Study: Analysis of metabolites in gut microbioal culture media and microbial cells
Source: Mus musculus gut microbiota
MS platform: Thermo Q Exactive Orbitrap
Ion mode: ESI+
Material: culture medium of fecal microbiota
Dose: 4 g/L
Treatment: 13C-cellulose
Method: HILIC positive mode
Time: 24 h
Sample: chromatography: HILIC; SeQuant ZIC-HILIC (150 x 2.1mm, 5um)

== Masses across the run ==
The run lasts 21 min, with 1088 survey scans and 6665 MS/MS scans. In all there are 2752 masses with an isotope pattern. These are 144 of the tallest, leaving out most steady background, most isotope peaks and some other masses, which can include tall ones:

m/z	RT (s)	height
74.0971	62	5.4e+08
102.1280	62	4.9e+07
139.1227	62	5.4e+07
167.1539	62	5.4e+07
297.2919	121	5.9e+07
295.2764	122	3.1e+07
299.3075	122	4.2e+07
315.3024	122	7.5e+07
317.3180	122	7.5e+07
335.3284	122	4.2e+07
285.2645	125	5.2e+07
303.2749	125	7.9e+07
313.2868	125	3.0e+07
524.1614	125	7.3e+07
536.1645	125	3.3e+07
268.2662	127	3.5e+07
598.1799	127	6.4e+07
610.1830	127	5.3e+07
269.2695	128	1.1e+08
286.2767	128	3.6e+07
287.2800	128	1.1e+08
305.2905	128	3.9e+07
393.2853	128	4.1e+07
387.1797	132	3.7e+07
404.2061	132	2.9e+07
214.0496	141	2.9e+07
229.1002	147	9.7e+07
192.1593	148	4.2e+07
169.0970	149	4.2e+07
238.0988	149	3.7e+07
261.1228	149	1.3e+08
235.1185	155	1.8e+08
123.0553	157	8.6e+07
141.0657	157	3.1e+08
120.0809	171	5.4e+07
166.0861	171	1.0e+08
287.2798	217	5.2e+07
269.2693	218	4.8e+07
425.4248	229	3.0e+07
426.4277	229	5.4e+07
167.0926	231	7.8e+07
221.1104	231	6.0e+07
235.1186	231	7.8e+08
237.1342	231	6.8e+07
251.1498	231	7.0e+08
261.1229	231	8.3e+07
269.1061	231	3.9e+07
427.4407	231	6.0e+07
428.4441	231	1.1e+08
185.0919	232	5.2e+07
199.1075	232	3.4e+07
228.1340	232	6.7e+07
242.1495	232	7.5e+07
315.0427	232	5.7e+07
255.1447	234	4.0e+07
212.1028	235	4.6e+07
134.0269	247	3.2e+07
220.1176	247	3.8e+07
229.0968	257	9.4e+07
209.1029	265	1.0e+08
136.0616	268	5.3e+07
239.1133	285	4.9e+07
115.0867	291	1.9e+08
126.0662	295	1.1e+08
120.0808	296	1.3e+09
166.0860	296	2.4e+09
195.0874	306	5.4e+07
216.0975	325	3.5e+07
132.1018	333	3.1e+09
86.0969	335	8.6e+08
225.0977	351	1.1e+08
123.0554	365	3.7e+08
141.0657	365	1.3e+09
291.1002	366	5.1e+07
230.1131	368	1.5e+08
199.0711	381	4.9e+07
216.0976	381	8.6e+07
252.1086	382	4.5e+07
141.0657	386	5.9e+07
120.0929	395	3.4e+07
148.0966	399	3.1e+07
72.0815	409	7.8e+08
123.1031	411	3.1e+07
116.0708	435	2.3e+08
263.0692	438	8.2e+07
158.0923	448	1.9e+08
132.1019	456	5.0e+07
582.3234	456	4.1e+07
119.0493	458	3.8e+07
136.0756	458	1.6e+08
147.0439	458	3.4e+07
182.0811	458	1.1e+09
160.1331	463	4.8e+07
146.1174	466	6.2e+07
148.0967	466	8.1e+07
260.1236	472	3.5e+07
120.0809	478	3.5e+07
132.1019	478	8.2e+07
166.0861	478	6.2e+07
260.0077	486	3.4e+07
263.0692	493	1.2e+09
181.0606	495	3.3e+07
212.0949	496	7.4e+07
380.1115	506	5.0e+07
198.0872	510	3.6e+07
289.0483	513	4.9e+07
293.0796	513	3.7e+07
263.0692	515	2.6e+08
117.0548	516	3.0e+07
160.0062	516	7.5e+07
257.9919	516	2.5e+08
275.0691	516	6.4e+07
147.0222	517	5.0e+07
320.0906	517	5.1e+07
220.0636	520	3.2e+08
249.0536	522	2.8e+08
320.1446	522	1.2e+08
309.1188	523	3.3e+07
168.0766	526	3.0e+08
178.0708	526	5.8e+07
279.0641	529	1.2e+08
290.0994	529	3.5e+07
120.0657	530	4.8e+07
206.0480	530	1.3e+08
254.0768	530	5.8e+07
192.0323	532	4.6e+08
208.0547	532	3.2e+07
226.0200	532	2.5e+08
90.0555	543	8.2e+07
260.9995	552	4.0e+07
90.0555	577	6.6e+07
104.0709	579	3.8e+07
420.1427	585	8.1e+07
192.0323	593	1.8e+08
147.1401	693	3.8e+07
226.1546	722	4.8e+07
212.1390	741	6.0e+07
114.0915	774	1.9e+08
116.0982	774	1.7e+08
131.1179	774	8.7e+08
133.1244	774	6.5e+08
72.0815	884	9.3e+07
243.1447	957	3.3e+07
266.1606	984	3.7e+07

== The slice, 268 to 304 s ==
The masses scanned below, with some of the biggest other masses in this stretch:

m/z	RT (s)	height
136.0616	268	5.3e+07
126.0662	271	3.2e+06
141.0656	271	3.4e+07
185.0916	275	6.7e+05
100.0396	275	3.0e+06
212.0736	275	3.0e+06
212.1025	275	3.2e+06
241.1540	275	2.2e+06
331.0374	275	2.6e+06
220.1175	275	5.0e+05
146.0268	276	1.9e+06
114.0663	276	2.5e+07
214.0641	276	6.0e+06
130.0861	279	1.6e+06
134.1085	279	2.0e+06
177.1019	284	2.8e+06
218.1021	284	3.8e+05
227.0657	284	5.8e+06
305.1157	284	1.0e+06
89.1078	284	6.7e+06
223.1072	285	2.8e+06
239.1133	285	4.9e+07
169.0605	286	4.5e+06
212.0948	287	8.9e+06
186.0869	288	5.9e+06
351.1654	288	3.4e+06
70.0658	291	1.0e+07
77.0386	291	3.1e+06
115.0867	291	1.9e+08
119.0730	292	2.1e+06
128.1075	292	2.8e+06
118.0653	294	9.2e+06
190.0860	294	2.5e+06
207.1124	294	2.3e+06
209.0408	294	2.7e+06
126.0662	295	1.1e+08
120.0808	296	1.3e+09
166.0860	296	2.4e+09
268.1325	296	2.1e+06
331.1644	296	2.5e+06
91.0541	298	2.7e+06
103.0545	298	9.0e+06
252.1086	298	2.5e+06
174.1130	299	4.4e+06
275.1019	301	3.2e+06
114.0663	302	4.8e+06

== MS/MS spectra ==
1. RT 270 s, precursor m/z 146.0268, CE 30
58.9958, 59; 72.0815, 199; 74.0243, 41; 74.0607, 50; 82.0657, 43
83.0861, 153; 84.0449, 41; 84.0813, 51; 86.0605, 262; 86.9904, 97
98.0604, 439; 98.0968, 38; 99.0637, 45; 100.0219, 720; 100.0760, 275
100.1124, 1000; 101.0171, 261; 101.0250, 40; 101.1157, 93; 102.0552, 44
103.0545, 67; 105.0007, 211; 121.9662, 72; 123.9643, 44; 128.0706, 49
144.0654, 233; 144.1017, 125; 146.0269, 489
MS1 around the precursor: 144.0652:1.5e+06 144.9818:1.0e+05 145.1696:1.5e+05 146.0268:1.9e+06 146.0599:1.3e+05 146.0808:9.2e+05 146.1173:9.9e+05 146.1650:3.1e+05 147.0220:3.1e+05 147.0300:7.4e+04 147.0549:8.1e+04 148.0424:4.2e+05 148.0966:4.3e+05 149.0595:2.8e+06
Ion C5H8NO2S+, likely [M+H]+ of C5H7NO2S; structure open. The spectrum may be mixed.

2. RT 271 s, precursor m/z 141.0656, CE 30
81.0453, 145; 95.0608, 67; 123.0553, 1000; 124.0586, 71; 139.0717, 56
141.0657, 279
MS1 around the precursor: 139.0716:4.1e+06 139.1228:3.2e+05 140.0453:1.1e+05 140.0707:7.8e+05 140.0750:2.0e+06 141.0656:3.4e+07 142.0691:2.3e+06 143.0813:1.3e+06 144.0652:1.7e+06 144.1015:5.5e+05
Ion formula C6H9N2O2+; adduct and structure open.
Fragment ions:
  81.0453 C4H5N2+ (C2H4O2 lost)
  95.0608 C5H7N2+ (CH2O2 lost)
  123.0553 C6H7N2O+ (H2O lost)
  141.0657 precursor

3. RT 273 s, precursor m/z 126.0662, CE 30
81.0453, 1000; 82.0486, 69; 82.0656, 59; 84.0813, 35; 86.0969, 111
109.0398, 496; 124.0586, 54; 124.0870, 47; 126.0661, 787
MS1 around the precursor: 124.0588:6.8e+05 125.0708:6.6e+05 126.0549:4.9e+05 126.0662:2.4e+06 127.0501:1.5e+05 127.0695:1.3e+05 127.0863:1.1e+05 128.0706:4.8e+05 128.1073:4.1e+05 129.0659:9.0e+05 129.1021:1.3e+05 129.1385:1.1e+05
Ion C5H8N3O+, likely [M+H]+ of C5H7N3O; structure open.
Fragment ions:
  81.0453 C4H5N2+ (CH3NO lost)
  109.0398 C5H5N2O+ (NH3 lost)
  126.0661 precursor
Chance of each structure for C5H7N3O [M+H]+:
  2-(1H-imidazol-5-yl)acetamide, NC(=O)Cc1cnc[nH]1: 34%
  1,2-dihydropyrazine-2-carboxamide, NC(=O)C1C=NC=CN1: 9%
  other: 57%

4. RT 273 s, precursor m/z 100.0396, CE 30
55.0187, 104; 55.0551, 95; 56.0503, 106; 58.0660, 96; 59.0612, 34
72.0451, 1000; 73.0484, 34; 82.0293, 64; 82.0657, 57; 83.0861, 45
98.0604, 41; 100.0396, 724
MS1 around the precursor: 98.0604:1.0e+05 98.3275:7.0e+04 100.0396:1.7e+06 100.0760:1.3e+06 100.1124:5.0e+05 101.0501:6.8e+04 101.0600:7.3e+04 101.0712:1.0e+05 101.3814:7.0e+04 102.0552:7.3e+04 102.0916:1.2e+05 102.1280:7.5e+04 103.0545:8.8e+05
Ion C4H6NO2+, likely [M+H]+ of C4H5NO2; structure open.
Fragment ions:
  55.0187 C3H3O+ (CH3NO lost)
  56.0503 C3H6N+ (CO2 lost)
  72.0451 C3H6NO+ (CO lost)
  82.0293 C4H4NO+ (H2O lost)
  100.0396 precursor
Chance of each structure for C4H5NO2 [M+H]+:
  Succinimide, O=C1CCC(=O)N1: 48%
  5-iminooxolan-2-one, N=C1CCC(=O)O1: 12%
  other: 40%

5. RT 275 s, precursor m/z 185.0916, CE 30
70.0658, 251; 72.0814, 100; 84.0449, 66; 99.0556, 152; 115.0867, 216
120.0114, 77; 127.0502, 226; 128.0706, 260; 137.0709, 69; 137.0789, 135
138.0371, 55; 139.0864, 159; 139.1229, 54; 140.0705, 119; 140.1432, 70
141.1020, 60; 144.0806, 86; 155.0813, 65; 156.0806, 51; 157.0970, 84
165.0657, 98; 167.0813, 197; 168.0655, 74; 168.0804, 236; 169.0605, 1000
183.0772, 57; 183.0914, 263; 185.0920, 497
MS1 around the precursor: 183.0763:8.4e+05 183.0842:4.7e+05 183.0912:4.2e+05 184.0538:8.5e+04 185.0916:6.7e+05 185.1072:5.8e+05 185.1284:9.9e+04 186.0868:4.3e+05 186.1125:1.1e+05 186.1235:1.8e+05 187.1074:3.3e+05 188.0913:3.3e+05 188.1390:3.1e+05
Ion formula C8H13N2O3+; adduct and structure open.
Fragment ions:
  70.0658 C4H8N+
  72.0814 C4H10N+
  84.0449 C4H6NO+
  99.0556 C4H7N2O+ (C4H6O2 lost)
  115.0867 C5H11N2O+ (C3H2O2 lost)
  127.0502 C5H7N2O2+ (C3H6O lost)
  128.0706 C6H10NO2+ (C2H3NO lost)
  137.0709 C7H9N2O+ (CH4O2 lost)
  139.0864 C7H11N2O+ (CH2O2 lost)
  140.0705 C7H10NO2+ (CH3NO lost)
  141.1020 C7H13N2O+ (CO2 lost)
  155.0813 C7H11N2O2+ (CH2O lost)
  157.0970 C7H13N2O2+ (CO lost)
  167.0813 C8H11N2O2+ (H2O lost)
  168.0655 C8H10NO3+ (NH3 lost)
  169.0605 C7H9N2O3+ (CH4 lost)
  185.0920 precursor

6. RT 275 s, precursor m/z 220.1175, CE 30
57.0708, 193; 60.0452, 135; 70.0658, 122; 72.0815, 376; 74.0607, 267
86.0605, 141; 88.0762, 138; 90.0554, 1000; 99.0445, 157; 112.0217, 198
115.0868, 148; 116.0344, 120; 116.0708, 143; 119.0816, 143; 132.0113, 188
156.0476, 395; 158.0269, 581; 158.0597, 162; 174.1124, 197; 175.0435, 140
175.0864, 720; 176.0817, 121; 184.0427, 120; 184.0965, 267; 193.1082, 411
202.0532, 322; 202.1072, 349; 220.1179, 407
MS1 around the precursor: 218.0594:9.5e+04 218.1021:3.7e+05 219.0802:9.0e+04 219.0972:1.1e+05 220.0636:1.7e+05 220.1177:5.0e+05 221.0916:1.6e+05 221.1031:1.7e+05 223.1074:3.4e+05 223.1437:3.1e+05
Ion C9H18NO5+, likely [M+H]+ of C9H17NO5; structure open.
Fragment ions:
  57.0708 C4H9+
  60.0452 C2H6NO+
  70.0658 C4H8N+
  72.0815 C4H10N+
  74.0607 C3H8NO+
  86.0605 C4H8NO+
  88.0762 C4H10NO+
  90.0554 C3H8NO2+
  99.0445 C5H7O2+
  116.0344 C4H6NO3+
  116.0708 C5H10NO2+
  174.1124 C8H16NO3+ (CH2O2 lost)
  184.0965 C9H14NO3+ (2 H2O lost)
  193.1082 C8H17O5+ (HCN lost)
  202.1072 C9H16NO4+ (H2O lost)
  220.1179 precursor
Chance of each structure for C9H17NO5 [M+H]+:
  pantothenic acid, CC(C)(CO)C(O)C(=O)NCCC(=O)O: 21%
  2-[(2,4-dihydroxy-3,3-dimethylbutanoyl)amino]propanoic acid, CC(NC(=O)C(O)C(C)(C)CO)C(=O)O: 5%
  other: 74%

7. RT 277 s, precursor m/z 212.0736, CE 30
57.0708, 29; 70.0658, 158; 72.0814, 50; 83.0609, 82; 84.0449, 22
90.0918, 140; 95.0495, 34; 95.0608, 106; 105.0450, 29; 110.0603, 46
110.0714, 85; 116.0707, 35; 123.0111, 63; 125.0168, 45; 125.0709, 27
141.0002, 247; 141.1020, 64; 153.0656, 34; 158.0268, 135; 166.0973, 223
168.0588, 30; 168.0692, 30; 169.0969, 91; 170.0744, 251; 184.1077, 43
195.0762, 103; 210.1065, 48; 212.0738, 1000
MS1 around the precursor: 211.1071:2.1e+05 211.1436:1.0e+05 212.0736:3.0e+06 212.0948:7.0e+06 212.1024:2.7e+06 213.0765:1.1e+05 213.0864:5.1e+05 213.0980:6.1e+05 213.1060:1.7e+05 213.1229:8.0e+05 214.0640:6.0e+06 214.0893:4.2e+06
Best ion formula, uncertain: C10H14NO2S+. The call may need more than this one scan. The spectrum may be mixed.

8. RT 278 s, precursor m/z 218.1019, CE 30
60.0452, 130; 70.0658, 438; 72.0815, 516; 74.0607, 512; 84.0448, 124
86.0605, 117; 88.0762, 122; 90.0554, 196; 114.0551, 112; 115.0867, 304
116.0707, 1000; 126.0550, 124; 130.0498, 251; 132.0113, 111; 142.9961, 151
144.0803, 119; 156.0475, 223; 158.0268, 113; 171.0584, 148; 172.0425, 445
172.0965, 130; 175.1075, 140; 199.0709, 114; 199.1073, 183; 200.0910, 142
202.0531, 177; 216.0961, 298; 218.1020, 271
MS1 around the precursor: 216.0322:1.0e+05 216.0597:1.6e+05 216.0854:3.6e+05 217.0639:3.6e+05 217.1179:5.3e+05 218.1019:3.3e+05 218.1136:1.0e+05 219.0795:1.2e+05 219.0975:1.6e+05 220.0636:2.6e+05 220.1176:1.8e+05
Ion C9H16NO5+, likely [M+H]+ of C9H15NO5; structure open.
Fragment ions:
  60.0452 C2H6NO+
  70.0658 C4H8N+
  72.0815 C4H10N+
  74.0607 C3H8NO+
  84.0448 C4H6NO+
  86.0605 C4H8NO+
  88.0762 C4H10NO+
  90.0554 C3H8NO2+
  114.0551 C5H8NO2+
  116.0707 C5H10NO2+
  126.0550 C6H8NO2+ (C3H8O3 lost)
  130.0498 C5H8NO3+ (C4H8O2 lost)
  172.0965 C8H14NO3+ (CH2O2 lost)
  200.0910 C9H14NO4+ (H2O lost)
  218.1020 precursor

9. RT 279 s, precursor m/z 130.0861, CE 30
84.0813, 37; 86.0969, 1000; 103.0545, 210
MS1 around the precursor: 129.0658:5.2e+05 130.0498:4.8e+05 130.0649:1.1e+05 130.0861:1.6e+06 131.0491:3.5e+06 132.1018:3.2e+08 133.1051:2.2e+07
Ion formula C6H12NO2+; adduct and structure open.
Fragment ions:
  86.0969 C5H12N+ (CO2 lost)

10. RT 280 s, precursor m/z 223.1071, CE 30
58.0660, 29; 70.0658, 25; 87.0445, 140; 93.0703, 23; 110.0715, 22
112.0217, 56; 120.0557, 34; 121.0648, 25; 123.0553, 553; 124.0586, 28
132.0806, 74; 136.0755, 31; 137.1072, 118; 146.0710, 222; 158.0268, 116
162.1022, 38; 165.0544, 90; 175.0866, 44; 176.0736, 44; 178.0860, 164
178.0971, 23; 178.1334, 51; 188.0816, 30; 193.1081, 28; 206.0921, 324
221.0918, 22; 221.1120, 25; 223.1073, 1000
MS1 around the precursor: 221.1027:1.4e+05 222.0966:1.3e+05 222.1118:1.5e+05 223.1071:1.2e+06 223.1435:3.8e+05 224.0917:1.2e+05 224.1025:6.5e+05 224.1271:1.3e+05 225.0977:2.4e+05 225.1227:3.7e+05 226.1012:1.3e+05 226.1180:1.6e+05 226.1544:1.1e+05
Best ion formula, uncertain: C11H15N2O3+. This ion alone may not settle the call.
Fragment ions:
  58.0660 C3H8N+
  70.0658 C4H8N+
  87.0445 C4H7O2+
  93.0703 C7H9+
  121.0648 C8H9O+
  123.0553 C6H7N2O+
  132.0806 C9H10N+ (C2H5NO3 lost)
  136.0755 C8H10NO+ (C3H5NO2 lost)
  137.1072 C8H13N2+ (C3H2O3 lost)
  165.0544 C9H9O3+ (C2H6N2 lost)
  175.0866 C10H11N2O+ (CH4O2 lost)
  178.0860 C10H12NO2+ (CH3NO lost)
  223.1073 precursor

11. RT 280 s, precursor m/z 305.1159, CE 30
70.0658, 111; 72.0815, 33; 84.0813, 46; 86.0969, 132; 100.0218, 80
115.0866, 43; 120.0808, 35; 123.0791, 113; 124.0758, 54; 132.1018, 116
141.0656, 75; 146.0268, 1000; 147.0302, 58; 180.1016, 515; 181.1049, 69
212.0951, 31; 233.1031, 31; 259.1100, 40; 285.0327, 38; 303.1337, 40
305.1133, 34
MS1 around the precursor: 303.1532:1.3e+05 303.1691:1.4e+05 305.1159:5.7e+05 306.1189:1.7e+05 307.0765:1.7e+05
Ion C12H21N2O5S+, likely [M+H]+ of C12H20N2O5S; structure open.
Fragment ions:
  70.0658 C4H8N+
  84.0813 C5H10N+
  86.0969 C5H12N+
  100.0218 C4H6NS+
  115.0866 C5H11N2O+
  124.0758 C7H10NO+
  132.1018 C6H14NO2+
  141.0656 C6H9N2O2+
  146.0268 C5H8NO2S+
  180.1016 C10H14NO2+
  305.1133 precursor

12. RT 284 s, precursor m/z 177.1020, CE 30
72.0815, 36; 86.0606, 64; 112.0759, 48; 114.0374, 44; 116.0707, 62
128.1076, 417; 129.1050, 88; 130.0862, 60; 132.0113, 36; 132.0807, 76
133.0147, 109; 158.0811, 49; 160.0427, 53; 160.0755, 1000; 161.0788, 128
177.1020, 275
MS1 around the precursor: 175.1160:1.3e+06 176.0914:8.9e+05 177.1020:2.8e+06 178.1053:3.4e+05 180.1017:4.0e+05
Ion C10H13N2O+, likely [M+H]+ of C10H12N2O; structure open.
Fragment ions:
  86.0606 C4H8NO+ (C6H5N lost)
  112.0759 C6H10NO+ (C4H3N lost)
  132.0807 C9H10N+ (CH3NO lost)
  160.0755 C10H10NO+ (NH3 lost)
  177.1020 precursor

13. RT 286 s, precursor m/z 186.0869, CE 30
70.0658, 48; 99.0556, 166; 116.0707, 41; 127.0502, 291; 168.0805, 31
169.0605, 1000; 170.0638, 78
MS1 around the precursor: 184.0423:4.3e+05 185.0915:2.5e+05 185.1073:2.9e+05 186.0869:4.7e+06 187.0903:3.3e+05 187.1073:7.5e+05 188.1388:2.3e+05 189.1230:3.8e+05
Ion formula C7H12N3O3+; adduct and structure open.
Fragment ions:
  70.0658 C4H8N+
  99.0556 C4H7N2O+ (C3H5NO2 lost)
  116.0707 C5H10NO2+ (C2H2N2O lost)
  127.0502 C5H7N2O2+ (C2H5NO lost)
  169.0605 C7H9N2O3+ (NH3 lost)
Chance of each structure for C7H11N3O3 [M+H]+:
  2-(5-methyl-3,6-dioxopiperazin-2-yl)acetamide, CC1NC(=O)C(CC(N)=O)NC1=O: 13%
  other: 87%

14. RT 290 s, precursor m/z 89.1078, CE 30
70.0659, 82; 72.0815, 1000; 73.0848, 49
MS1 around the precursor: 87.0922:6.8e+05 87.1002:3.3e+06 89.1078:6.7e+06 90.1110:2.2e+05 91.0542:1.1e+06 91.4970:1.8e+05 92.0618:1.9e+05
Ion C4H13N2+, likely [M+H]+ of C4H12N2; structure open.
Fragment ions:
  72.0815 C4H10N+ (NH3 lost)
Chance of each structure for C4H12N2 [M+H]+:
  Putrescine, NCCCCN: 11%
  1,1-Dimethylethylenediamine, CN(C)CCN: 5%
  N-Ethylethylenediamine, CCNCCN: 3%
  other: 81%

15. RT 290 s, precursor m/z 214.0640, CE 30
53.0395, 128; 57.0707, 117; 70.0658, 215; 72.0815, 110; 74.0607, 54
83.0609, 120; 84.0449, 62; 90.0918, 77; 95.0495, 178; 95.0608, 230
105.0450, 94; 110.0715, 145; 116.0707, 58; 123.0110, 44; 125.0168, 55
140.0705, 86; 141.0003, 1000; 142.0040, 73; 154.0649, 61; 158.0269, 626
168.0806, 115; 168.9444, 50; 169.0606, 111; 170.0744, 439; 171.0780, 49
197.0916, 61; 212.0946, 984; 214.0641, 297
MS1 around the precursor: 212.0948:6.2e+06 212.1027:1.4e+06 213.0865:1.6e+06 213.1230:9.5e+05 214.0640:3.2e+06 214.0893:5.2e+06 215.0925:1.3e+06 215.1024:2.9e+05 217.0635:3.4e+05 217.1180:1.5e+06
Best ion formula, uncertain: C8H12N3O2S+. The call may need more than this one scan. The spectrum may be mixed.
Fragment ions:
  53.0395 C4H5+
  57.0707 C4H9+
  70.0658 C4H8N+
  72.0815 C4H10N+
  74.0607 C3H8NO+
  83.0609 C4H7N2+
  84.0449 C4H6NO+
  95.0495 C6H7O+
  95.0608 C5H7N2+
  105.0450 C6H5N2+
  110.0715 C5H8N3+
  116.0707 C5H10NO2+ (C3H2N2S lost)
  125.0168 C5H5N2S+ (C3H7NO2 lost)
  140.0705 C7H10NO2+ (CH2N2S lost)
  141.0003 C6H5O2S+ (C2H7N3 lost)
  158.0269 C6H8NO2S+ (C2H4N2 lost)
  170.0744 C7H12N3S+ (CO2 lost)
  214.0641 precursor
Chance of each structure for C8H11N3O2S [M+H]+:
  O=C(O)C1CSC(Cc2cnc[nH]2)N1 (in silico): 13%
  O=C(O)C1(Cc2cnc[nH]2)NCCS1: 3%
  other: 84%

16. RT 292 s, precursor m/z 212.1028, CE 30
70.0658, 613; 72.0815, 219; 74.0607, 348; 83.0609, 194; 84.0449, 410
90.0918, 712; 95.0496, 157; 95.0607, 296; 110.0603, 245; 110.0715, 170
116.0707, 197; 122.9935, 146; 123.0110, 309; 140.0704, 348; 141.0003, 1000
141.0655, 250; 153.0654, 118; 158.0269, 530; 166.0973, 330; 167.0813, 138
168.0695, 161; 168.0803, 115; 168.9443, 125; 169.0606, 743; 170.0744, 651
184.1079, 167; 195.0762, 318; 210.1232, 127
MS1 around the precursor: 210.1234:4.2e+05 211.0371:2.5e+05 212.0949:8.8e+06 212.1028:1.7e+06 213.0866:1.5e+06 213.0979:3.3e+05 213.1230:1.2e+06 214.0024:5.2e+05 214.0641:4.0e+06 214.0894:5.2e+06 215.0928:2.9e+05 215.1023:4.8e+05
Neutral losses: NH3 to 195.0762, CH2O2 to 166.0973. By mass alone: 169.0606 C7H9N2O3+, 166.0973 C8H12N3O+, 141.0655 C6H9N2O2+, 116.0707 C5H10NO2+, 110.0715 C5H8N3+, 110.0603 C6H8NO+, 95.0607 C5H7N2+, 95.0496 C6H7O+, 90.0918 C4H12NO+, 84.0449 C4H6NO+, 83.0609 C4H7N2+, 74.0607 C3H8NO+, 72.0815 C4H10N+, 70.0658 C4H8N+. Possible markers: 110.0715 (histidine immonium), 84.0449 (glutamate or glutamine fragment), 70.0658 (proline immonium). The spectrum may be mixed.

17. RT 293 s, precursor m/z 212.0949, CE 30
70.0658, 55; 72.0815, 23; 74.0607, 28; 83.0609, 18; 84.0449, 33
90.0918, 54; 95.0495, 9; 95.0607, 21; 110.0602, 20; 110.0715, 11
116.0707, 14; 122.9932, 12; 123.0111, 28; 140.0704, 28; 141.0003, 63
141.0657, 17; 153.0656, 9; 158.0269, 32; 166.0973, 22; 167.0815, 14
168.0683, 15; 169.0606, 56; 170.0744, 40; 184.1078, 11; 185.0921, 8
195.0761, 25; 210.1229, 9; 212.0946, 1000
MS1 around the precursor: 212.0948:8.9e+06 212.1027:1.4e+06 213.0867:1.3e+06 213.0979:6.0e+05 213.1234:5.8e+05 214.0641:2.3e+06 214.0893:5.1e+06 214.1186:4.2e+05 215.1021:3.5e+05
Best ion formula, uncertain: C7H18NO4S+. The call may need more than this one scan.

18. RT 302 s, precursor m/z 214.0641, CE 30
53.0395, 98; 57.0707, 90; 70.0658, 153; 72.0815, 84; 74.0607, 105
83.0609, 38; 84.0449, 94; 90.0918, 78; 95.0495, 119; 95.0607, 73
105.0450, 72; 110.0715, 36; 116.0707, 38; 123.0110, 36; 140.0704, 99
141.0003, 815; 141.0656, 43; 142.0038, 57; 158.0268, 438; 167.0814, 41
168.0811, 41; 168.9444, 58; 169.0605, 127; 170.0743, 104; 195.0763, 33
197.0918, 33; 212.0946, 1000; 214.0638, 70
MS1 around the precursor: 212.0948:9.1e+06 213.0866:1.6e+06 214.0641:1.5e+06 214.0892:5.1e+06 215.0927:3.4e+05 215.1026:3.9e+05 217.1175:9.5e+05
Ion C8H12N3O2S+, likely [M+H]+ of C8H11N3O2S; structure open. This scan alone may not settle the call. The spectrum may be mixed.
Fragment ions:
  53.0395 C4H5+
  57.0707 C4H9+
  70.0658 C4H8N+
  72.0815 C4H10N+
  74.0607 C3H8NO+
  84.0449 C4H6NO+
  95.0495 C6H7O+
  95.0607 C5H7N2+
  105.0450 C6H5N2+
  140.0704 C7H10NO2+ (CH2N2S lost)
  141.0003 C6H5O2S+ (C2H7N3 lost)
  141.0656 C6H9N2O2+ (C2H3NS lost)
  158.0268 C6H8NO2S+ (C2H4N2 lost)
  167.0814 C8H11N2O2+ (HNS lost)
  170.0743 C7H12N3S+ (CO2 lost)
  214.0638 precursor

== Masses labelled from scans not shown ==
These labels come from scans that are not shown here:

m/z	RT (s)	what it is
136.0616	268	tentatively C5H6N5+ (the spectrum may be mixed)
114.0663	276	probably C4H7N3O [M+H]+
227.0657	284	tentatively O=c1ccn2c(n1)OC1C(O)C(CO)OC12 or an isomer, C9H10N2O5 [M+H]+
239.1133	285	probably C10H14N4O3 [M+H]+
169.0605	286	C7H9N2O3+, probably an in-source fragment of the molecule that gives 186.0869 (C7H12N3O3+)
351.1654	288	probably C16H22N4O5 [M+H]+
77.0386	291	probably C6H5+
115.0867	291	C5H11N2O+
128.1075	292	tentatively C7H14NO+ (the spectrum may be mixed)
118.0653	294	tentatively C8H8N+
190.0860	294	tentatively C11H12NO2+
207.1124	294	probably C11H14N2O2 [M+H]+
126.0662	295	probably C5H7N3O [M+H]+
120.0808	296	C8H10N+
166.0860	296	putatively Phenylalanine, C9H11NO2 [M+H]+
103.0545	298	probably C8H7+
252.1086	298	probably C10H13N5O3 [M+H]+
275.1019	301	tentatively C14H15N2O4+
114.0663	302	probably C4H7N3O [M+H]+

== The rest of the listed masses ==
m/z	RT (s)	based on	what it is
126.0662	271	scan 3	probably C5H7N3O [M+H]+
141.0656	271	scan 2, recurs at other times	C6H9N2O2+ (perhaps background, or a peak's tail)
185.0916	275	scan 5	C8H13N2O3+
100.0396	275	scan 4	probably C4H5NO2 [M+H]+
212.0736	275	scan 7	tentatively C10H14NO2S+ (the spectrum may be mixed)
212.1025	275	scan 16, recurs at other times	unknown (perhaps background, or a peak's tail)
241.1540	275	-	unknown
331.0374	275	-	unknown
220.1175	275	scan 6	probably C9H17NO5 [M+H]+
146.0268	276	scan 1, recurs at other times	probably C5H7NO2S [M+H]+ (the spectrum may be mixed) (perhaps background, or a peak's tail)
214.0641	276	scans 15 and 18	probably C8H11N3O2S [M+H]+ (the spectrum may be mixed)
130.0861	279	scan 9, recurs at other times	C6H12NO2+ (perhaps background, or a peak's tail)
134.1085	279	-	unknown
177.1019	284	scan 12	probably C10H12N2O [M+H]+
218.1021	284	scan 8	probably C9H15NO5 [M+H]+
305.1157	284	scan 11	probably C12H20N2O5S [M+H]+
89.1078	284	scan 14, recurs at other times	probably C4H12N2 [M+H]+ (perhaps background, or a peak's tail)
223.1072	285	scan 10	tentatively C11H15N2O3+
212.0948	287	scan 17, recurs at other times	tentatively C7H18NO4S+ (perhaps background, or a peak's tail)
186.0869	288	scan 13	C7H12N3O3+
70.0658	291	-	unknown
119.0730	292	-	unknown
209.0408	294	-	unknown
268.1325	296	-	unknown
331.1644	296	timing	probably [2M+H]+ of the molecule that gives 166.0860 (putatively Phenylalanine)
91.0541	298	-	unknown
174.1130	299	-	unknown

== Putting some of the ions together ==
- At 296 s, 2 masses probably come from one molecule, putatively Phenylalanine (C9H11NO2): 166.0860 [M+H]+ and 331.1644 [2M+H]+.